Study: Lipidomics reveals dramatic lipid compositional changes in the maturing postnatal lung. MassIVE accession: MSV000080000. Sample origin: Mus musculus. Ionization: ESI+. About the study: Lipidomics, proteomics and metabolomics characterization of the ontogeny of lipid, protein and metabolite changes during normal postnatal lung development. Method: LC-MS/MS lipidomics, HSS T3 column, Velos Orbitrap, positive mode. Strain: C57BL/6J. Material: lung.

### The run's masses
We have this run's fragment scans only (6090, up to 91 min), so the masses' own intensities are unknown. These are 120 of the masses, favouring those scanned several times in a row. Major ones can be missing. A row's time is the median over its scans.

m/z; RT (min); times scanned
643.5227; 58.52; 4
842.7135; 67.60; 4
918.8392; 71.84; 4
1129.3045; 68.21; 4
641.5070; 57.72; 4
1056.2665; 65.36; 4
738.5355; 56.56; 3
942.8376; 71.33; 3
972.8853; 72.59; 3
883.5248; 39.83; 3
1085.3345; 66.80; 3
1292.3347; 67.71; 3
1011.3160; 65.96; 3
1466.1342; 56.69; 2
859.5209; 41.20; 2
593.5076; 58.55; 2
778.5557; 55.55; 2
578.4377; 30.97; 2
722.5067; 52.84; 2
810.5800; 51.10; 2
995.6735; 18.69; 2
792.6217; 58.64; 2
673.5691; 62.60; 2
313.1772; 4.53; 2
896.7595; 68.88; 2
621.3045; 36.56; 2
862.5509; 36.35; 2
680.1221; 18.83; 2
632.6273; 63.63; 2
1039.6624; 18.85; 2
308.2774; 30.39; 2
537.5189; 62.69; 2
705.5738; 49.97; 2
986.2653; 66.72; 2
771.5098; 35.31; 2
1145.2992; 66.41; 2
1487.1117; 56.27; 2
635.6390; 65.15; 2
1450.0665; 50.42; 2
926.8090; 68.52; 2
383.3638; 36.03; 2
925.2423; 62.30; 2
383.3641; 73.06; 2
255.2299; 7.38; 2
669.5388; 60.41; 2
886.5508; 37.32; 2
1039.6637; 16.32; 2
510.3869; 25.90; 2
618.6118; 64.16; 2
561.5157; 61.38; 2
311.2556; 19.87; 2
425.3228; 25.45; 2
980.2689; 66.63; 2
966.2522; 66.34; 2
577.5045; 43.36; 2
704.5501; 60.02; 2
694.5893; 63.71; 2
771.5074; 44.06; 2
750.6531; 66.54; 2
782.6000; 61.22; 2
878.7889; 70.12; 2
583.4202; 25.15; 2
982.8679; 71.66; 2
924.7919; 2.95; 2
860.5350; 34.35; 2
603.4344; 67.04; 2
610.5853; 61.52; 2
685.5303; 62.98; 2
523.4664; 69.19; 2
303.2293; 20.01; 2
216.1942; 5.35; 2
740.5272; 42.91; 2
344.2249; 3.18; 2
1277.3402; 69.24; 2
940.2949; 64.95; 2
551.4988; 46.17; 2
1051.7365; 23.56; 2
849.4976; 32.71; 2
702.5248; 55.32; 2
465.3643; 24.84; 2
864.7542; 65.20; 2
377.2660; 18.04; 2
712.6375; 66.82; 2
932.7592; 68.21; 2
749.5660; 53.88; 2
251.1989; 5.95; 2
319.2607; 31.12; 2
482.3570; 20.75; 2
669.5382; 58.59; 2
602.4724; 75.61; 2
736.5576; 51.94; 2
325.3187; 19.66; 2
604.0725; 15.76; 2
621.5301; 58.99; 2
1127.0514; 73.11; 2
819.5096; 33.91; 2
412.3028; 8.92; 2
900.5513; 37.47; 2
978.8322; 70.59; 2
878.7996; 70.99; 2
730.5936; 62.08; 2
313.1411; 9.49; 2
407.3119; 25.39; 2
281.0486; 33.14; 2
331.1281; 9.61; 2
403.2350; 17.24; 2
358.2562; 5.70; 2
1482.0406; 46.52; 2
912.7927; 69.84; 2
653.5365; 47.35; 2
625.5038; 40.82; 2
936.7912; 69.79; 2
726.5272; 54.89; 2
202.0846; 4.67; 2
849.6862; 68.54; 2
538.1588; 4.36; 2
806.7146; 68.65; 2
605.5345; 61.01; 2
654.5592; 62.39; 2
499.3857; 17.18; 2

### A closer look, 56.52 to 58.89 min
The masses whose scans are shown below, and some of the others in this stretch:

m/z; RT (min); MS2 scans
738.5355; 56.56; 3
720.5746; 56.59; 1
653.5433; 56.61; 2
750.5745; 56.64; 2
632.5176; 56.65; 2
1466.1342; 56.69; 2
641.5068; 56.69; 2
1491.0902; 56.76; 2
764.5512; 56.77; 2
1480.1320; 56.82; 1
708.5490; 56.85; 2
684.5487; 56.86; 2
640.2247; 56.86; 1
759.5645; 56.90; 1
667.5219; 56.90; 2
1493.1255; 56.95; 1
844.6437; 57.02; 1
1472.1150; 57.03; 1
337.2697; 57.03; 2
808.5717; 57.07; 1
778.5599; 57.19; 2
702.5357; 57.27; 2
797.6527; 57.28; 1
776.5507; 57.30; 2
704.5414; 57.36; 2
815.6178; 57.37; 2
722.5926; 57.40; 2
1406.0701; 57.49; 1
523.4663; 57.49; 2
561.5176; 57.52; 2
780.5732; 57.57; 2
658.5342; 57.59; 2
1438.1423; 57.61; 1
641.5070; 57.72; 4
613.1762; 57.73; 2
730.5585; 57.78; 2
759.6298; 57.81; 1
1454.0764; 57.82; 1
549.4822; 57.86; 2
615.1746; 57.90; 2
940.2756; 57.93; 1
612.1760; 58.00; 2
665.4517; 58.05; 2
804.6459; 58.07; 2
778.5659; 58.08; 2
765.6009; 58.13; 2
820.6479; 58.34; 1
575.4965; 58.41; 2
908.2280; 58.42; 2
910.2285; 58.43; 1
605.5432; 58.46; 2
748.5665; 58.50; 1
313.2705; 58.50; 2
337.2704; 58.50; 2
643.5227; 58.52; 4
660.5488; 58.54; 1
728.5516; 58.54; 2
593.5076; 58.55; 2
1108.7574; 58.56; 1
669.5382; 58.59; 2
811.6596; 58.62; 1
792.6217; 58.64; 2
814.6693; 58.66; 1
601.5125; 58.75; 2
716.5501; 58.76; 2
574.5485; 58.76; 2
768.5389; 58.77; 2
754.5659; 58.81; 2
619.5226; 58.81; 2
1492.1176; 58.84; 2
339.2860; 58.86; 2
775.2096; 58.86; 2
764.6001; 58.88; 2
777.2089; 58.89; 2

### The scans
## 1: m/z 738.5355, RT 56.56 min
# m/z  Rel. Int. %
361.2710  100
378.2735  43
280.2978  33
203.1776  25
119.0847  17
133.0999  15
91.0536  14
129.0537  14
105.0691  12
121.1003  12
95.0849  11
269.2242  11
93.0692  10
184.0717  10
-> Ion formula C42H77NO7P+; adduct and structure open. Estimated probability 1.00.
Peak assignments: m/z 91.0536 C7H7+; m/z 93.0692 C7H9+; m/z 95.0849 C7H11+; m/z 105.0691 C8H9+; m/z 119.0847 C9H11+; m/z 121.1003 C9H13+; m/z 129.0537 C6H9O3+; m/z 133.0999 C10H13+; m/z 184.0717 C5H15NO4P+; m/z 203.1776 C15H23+; m/z 269.2242 C20H29+; m/z 280.2978 C19H38N+; m/z 361.2710 C23H37O3+; m/z 378.2735 C19H41NO4P+

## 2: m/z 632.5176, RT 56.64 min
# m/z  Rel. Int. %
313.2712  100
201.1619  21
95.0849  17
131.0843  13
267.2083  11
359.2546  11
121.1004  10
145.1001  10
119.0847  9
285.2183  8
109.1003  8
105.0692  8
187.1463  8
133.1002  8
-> Tentative composition C39H70NO5+.
Peak assignments: m/z 95.0849 C7H11+; m/z 105.0692 C8H9+; m/z 109.1003 C8H13+; m/z 119.0847 C9H11+; m/z 121.1004 C9H13+; m/z 131.0843 C10H11+; m/z 133.1002 C10H13+; m/z 145.1001 C11H13+; m/z 187.1463 C14H19+; m/z 201.1619 C15H21+; m/z 267.2083 C20H27+; m/z 285.2183 C20H29O+; m/z 313.2712 C19H37O3+; m/z 359.2546 C23H35O3+

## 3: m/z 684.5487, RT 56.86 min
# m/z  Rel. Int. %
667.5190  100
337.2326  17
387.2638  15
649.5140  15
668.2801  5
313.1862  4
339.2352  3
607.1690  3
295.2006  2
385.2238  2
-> Reads as inorganic or metal-containing ion. Estimated probability 0.80.

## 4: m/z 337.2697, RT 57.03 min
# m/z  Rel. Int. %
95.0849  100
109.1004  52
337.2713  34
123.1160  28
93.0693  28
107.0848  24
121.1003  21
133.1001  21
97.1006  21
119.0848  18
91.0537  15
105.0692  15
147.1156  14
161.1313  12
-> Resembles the [M+H-H2O]+ spectrum of MG 16:1 (m/z 311.2581); the precursor differs by +C2H2. Ion formula C21H37O3+. Reads as C2H2 more (two carbons and a double bond). The scaffold is a hypothesis.
Peak assignments: m/z 93.0693 C7H9+; m/z 95.0849 C7H11+; m/z 97.1006 C7H13+; m/z 105.0692 C8H9+; m/z 107.0848 C8H11+; m/z 109.1004 C8H13+; m/z 119.0848 C9H11+; m/z 121.1003 C9H13+; m/z 123.1160 C9H15+; m/z 133.1001 C10H13+; m/z 147.1156 C11H15+ loss of C10H22O3; m/z 161.1313 C12H17+ loss of C9H20O3; m/z 337.2713 C21H37O3+ precursor

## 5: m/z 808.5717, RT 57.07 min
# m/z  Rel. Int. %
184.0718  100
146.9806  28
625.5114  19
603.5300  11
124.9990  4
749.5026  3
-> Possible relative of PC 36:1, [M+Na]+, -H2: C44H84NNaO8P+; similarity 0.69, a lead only.

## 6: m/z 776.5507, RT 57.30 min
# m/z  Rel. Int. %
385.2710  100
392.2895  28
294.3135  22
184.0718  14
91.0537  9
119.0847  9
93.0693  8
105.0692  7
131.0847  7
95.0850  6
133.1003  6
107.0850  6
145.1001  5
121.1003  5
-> Ion formula C45H79NO7P+; adduct and structure open. Estimated probability 1.00.
Peak assignments: m/z 91.0537 C7H7+; m/z 93.0693 C7H9+; m/z 95.0850 C7H11+; m/z 105.0692 C8H9+; m/z 107.0850 C8H11+; m/z 119.0847 C9H11+; m/z 121.1003 C9H13+; m/z 131.0847 C10H11+; m/z 133.1003 C10H13+; m/z 145.1001 C11H13+; m/z 184.0718 C5H15NO4P+; m/z 294.3135 C20H40N+; m/z 385.2710 C25H37O3+; m/z 392.2895 C20H43NO4P+

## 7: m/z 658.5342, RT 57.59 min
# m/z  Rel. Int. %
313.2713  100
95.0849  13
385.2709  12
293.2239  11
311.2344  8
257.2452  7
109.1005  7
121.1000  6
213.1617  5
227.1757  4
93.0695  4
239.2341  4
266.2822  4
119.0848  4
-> Likely formula C41H68O5 ([M+NH4]+, ion C41H72NO5+). Estimated probability 1.00.
Peak assignments: m/z 93.0695 C7H9+; m/z 95.0849 C7H11+; m/z 109.1005 C8H13+; m/z 121.1000 C9H13+; m/z 213.1617 C16H21+; m/z 257.2452 C16H33O2+; m/z 293.2239 C22H29+; m/z 311.2344 C22H31O+; m/z 313.2713 C19H37O3+; m/z 385.2709 C25H37O3+

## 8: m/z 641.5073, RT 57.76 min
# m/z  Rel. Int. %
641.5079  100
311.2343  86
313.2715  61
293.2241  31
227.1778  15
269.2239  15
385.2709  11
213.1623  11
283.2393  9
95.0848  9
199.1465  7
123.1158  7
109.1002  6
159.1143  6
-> Tentative composition C41H69O5+.
Peak assignments: m/z 95.0848 C7H11+; m/z 109.1002 C8H13+; m/z 123.1158 C9H15+; m/z 199.1465 C15H19+; m/z 213.1623 C16H21+; m/z 227.1778 C17H23+; m/z 269.2239 C20H29+; m/z 283.2393 C21H31+; m/z 293.2241 C22H29+; m/z 311.2343 C22H31O+; m/z 313.2715 C19H37O3+; m/z 385.2709 C25H37O3+; m/z 641.5079 C41H69O5+ precursor

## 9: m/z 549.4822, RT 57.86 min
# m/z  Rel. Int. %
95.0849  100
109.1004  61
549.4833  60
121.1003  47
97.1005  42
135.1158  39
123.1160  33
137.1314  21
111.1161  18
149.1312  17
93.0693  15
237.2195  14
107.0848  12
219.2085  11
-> Ion formula C35H65O4+; adduct and structure open. Estimated probability 0.99. Class: Glycerolipids.
Peak assignments: m/z 93.0693 C7H9+; m/z 95.0849 C7H11+; m/z 97.1005 C7H13+; m/z 107.0848 C8H11+; m/z 109.1004 C8H13+; m/z 111.1161 C8H15+; m/z 121.1003 C9H13+; m/z 123.1160 C9H15+; m/z 135.1158 C10H15+; m/z 137.1314 C10H17+; m/z 149.1312 C11H17+; m/z 219.2085 C16H27+; m/z 237.2195 C16H29O+; m/z 549.4833 C35H65O4+ precursor

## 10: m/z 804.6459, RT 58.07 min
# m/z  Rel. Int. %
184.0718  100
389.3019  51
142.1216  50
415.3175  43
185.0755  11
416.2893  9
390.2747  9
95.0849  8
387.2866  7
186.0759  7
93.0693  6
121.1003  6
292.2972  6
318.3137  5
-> By mass alone: 142.1216 C8H16NO+, 121.1003 C9H13+, 95.0849 C7H11+, 93.0693 C7H9+.

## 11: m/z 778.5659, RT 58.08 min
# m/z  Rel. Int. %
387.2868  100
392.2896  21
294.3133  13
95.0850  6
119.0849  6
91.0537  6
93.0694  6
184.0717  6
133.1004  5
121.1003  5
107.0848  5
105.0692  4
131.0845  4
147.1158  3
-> Ion formula C45H81NO7P+; adduct and structure open. Estimated probability 1.00. Class: Glycerophospholipids.
Peak assignments: m/z 91.0537 C7H7+; m/z 93.0694 C7H9+; m/z 95.0850 C7H11+; m/z 105.0692 C8H9+; m/z 107.0848 C8H11+; m/z 119.0849 C9H11+; m/z 121.1003 C9H13+; m/z 131.0845 C10H11+; m/z 133.1004 C10H13+; m/z 184.0717 C5H15NO4P+; m/z 294.3133 C20H40N+; m/z 387.2868 C25H39O3+; m/z 392.2896 C20H43NO4P+

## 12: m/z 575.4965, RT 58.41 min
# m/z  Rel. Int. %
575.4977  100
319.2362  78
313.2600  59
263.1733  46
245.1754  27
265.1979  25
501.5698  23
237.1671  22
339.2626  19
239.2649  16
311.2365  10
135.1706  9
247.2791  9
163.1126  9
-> Ion formula C37H67O4+; adduct and structure open. A better scan would help confirm this. Much of the strong signal is not assigned to this ion.

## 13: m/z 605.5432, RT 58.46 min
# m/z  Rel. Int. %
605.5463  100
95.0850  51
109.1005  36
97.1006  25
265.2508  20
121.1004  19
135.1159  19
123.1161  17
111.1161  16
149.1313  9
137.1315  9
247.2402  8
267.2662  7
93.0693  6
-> Ion formula C39H73O4+; adduct and structure open. Estimated probability 1.00.
Peak assignments: m/z 93.0693 C7H9+; m/z 95.0850 C7H11+; m/z 97.1006 C7H13+; m/z 109.1005 C8H13+; m/z 111.1161 C8H15+; m/z 121.1004 C9H13+; m/z 123.1161 C9H15+; m/z 135.1159 C10H15+; m/z 137.1315 C10H17+; m/z 149.1313 C11H17+; m/z 247.2402 C18H31+; m/z 265.2508 C18H33O+; m/z 267.2662 C18H35O+; m/z 605.5463 C39H73O4+ precursor

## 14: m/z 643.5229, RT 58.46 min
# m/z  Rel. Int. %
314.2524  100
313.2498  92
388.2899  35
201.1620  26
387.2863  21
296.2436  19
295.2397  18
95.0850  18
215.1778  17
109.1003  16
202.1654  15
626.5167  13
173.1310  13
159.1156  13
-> Ion formula C41H71O5+; adduct and structure open. Estimated probability 0.97.
Peak assignments: m/z 95.0850 C7H11+; m/z 109.1003 C8H13+; m/z 159.1156 C12H15+; m/z 173.1310 C13H17+; m/z 201.1620 C15H21+; m/z 215.1778 C16H23+; m/z 295.2397 C22H31+; m/z 313.2498 C22H33O+; m/z 387.2863 C25H39O3+

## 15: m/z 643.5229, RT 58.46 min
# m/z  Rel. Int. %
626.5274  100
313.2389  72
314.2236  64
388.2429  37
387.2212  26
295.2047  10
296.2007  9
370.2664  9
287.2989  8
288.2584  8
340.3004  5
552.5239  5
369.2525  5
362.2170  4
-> Ion formula C41H71O5+; adduct and structure open. A better scan would help confirm this.

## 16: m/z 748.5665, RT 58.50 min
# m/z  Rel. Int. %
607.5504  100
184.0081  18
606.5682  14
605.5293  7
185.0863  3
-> Ranked ion formulas (unconfirmed): C44H78NO8+, score 0.72. If right, neutral C44H77NO8, [M+H]+. Assuming C44H78NO8+: assigned ions: 605.5293 C35H73O7+, 184.0081 C3H6NO8+.

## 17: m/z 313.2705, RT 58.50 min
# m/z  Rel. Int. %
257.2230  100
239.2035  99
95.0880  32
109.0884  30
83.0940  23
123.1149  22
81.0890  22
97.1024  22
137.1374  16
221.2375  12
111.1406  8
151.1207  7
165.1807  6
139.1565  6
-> Ion formula C19H37O3+; adduct and structure open. A better scan would help confirm this. Much of the strong signal is not assigned to this ion.

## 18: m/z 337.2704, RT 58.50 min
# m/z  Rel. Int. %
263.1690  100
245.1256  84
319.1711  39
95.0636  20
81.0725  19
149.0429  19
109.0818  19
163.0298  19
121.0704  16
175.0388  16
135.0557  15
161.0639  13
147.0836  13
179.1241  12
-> Ion formula C21H37O3+; adduct and structure open. A better scan would help confirm this. Much of the strong signal is not assigned to this ion.

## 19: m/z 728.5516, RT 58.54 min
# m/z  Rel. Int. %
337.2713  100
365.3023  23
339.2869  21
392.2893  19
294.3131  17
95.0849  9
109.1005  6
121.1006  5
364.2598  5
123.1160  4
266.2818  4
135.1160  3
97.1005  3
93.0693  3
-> Ion formula C41H79NO7P+; adduct and structure open. Estimated probability 1.00.
Peak assignments: m/z 95.0849 C7H11+; m/z 109.1005 C8H13+; m/z 121.1006 C9H13+; m/z 294.3131 C20H40N+; m/z 337.2713 C21H37O3+; m/z 339.2869 C21H39O3+; m/z 365.3023 C23H41O3+; m/z 392.2893 C20H43NO4P+

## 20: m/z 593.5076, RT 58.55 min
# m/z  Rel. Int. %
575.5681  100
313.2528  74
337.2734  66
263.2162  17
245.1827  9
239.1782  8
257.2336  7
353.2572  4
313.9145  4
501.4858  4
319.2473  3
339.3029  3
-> Tentative composition C37H69O5+. A better scan would help confirm this.

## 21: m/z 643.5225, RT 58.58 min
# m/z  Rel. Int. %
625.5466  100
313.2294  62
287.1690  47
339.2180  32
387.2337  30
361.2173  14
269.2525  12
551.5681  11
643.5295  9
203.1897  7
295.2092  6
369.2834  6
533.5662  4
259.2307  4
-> Ion formula C41H71O5+; adduct and structure open. A better scan would help confirm this. Much of the strong signal is not assigned to this ion.

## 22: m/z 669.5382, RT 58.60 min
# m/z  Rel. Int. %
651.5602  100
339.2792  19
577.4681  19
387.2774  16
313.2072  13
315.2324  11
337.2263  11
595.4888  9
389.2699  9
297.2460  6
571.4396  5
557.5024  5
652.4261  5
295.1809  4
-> Ion formula C43H73O5+; adduct and structure open. A better scan would help confirm this. Much of the strong signal is not assigned to this ion.

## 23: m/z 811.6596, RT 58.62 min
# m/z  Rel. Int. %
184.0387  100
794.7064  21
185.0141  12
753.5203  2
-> Likely the lipid SM 42:3;O2 (C47H91N2O6P, [M+H]+). Another ion of the same compound would help confirm this. Estimated probability 0.80.
Peak assignments: m/z 184.0387 C11H6NO2+

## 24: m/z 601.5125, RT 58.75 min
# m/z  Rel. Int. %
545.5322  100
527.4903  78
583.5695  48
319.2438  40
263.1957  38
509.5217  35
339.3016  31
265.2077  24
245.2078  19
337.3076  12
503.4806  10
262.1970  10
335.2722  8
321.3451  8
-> Tentative composition C39H69O4+. A better scan would help confirm this.

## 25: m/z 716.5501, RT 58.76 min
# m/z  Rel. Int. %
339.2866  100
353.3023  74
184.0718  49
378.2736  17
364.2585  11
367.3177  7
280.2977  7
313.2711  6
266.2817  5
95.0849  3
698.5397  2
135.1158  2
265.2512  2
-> Likely formula C40H78NO7P ([M+H]+, ion C40H79NO7P+). Estimated probability 0.99. Class: Glycerophospholipids.
Peak assignments: m/z 184.0718 C5H15NO4P+; m/z 266.2817 C18H36N+; m/z 280.2977 C19H38N+; m/z 313.2711 C19H37O3+; m/z 339.2866 C21H39O3+; m/z 353.3023 C22H41O3+; m/z 364.2585 C18H39NO4P+; m/z 367.3177 C23H43O3+; m/z 378.2736 C19H41NO4P+

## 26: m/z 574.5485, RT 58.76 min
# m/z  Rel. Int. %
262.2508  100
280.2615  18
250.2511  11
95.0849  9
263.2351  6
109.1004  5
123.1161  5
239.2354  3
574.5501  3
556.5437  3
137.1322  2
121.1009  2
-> Likely formula C38H73NO3 ([M+H-H2O]+, ion C38H72NO2+). Estimated probability 0.96.
Peak assignments: m/z 95.0849 C7H11+; m/z 109.1004 C8H13+; m/z 123.1161 C9H15+; m/z 250.2511 C17H32N+; m/z 262.2508 C18H32N+; m/z 263.2351 C18H31O+; m/z 280.2615 C18H34NO+; m/z 574.5501 C38H72NO2+ precursor

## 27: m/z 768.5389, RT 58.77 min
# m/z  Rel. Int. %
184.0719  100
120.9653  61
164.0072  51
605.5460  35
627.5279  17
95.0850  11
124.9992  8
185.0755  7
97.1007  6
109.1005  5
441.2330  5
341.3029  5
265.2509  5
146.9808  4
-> By mass alone: 109.1005 C8H13+, 97.1007 C7H13+, 95.0850 C7H11+.

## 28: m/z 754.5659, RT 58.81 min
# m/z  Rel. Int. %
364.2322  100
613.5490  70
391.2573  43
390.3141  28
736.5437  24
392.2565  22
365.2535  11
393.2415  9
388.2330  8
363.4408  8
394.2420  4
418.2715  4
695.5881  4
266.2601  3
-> Tentative composition C43H81NO7P+. A better scan would help confirm this. Estimated probability 0.68.
Peak assignments: m/z 365.2535 C21H35NO4+•; m/z 390.3141 C28H40N+; m/z 391.2573 C20H40O5P+; m/z 392.2565 C26H34NO2+; m/z 613.5490 C41H73O3+ loss of C2H8NO4P

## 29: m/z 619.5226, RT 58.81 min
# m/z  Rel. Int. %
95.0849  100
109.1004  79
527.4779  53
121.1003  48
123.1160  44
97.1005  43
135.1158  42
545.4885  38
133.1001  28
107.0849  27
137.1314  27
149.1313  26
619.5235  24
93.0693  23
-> Tentative composition C39H71O5+.
Peak assignments: m/z 93.0693 C7H9+; m/z 95.0849 C7H11+; m/z 97.1005 C7H13+; m/z 107.0849 C8H11+; m/z 109.1004 C8H13+; m/z 121.1003 C9H13+; m/z 123.1160 C9H15+; m/z 133.1001 C10H13+; m/z 135.1158 C10H15+; m/z 137.1314 C10H17+; m/z 149.1313 C11H17+; m/z 527.4779 C36H63O2+ loss of C3H8O3; m/z 545.4885 C36H65O3+ loss of C3H6O2; m/z 619.5235 C39H71O5+ precursor

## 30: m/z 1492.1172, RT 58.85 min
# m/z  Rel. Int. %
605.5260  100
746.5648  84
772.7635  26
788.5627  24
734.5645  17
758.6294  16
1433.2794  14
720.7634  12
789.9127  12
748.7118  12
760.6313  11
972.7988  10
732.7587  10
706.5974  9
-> Tentative composition C82H161N2O16P2+. Another ion of the same compound would help confirm this. Much of the strong signal is not assigned to this ion.

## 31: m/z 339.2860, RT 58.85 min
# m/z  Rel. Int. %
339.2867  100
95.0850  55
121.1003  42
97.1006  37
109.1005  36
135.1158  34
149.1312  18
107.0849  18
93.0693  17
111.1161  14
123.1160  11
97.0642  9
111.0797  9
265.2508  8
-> Ion formula C21H39O3+; adduct and structure open. Estimated probability 1.00.
Peak assignments: m/z 93.0693 C7H9+; m/z 95.0850 C7H11+; m/z 97.0642 C6H9O+; m/z 97.1006 C7H13+; m/z 107.0849 C8H11+; m/z 109.1005 C8H13+; m/z 111.0797 C7H11O+; m/z 111.1161 C8H15+; m/z 121.1003 C9H13+; m/z 123.1160 C9H15+; m/z 135.1158 C10H15+; m/z 149.1312 C11H17+ loss of C10H22O3; m/z 265.2508 C18H33O+ loss of C3H6O2; m/z 339.2867 C21H39O3+ precursor

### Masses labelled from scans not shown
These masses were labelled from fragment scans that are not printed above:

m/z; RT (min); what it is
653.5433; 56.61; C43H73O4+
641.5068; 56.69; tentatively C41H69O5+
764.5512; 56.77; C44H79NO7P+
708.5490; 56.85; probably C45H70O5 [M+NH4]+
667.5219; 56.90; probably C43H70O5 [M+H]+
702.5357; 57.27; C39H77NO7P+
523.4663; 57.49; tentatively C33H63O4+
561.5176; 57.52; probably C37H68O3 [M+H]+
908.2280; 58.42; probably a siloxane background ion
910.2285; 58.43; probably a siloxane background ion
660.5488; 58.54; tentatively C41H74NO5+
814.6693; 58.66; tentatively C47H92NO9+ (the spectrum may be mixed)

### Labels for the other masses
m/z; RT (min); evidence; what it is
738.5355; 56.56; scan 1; C42H77NO7P+
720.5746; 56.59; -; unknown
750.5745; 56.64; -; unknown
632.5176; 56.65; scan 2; tentatively C39H70NO5+
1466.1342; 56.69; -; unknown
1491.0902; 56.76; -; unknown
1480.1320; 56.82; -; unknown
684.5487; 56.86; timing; probably [M+NH4]+ of the molecule that gives 667.5219 (C43H70O5)
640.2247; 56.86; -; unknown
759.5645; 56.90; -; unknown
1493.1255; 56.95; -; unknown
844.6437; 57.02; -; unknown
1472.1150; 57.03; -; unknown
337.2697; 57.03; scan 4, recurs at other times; C21H37O3+ (perhaps background, or a peak's tail)
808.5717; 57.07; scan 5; unknown
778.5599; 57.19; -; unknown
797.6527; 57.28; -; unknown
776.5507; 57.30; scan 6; C45H79NO7P+
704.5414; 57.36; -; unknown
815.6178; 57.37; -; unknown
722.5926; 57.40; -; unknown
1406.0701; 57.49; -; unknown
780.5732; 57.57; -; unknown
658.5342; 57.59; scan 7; probably C41H68O5 [M+NH4]+
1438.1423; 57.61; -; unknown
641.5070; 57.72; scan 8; tentatively C41H69O5+
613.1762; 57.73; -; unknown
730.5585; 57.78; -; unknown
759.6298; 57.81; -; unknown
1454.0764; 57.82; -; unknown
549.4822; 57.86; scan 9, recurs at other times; C35H65O4+ (perhaps background, or a peak's tail)
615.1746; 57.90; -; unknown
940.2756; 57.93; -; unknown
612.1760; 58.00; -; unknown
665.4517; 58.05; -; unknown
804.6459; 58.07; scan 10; unknown
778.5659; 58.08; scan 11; C45H81NO7P+
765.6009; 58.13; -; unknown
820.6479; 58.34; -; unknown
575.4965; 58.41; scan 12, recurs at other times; probably C37H67O4+ (the spectrum may be mixed) (perhaps background, or a peak's tail)
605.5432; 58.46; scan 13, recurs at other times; C39H73O4+ (perhaps background, or a peak's tail)
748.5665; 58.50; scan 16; unknown
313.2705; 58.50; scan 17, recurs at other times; probably C19H37O3+ (the spectrum may be mixed) (perhaps background, or a peak's tail)
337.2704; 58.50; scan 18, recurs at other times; probably C21H37O3+ (the spectrum may be mixed) (perhaps background, or a peak's tail)
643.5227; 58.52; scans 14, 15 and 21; C41H71O5+
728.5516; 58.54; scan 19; C41H79NO7P+
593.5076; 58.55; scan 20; tentatively C37H69O5+
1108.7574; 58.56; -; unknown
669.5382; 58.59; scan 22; probably C43H73O5+ (the spectrum may be mixed)
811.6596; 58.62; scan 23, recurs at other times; likely SM 42:3;O2, C47H91N2O6P [M+H]+ (perhaps background, or a peak's tail)
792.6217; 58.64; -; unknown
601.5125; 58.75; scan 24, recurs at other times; tentatively C39H69O4+ (perhaps background, or a peak's tail)
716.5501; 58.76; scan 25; probably C40H78NO7P [M+H]+
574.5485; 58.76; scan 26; probably C38H73NO3 [M+H-H2O]+
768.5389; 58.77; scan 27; unknown
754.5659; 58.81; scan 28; tentatively C43H81NO7P+
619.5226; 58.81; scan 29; tentatively C39H71O5+
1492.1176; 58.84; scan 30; tentatively C82H161N2O16P2+ (the spectrum may be mixed)
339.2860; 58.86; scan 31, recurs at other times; C21H39O3+ (perhaps background, or a peak's tail)
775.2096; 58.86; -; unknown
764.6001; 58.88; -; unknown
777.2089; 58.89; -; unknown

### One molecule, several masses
- At 56.90 min, 2 masses probably come from one molecule, C43H70O5: 667.5219 [M+H]+ and 684.5487 [M+NH4]+.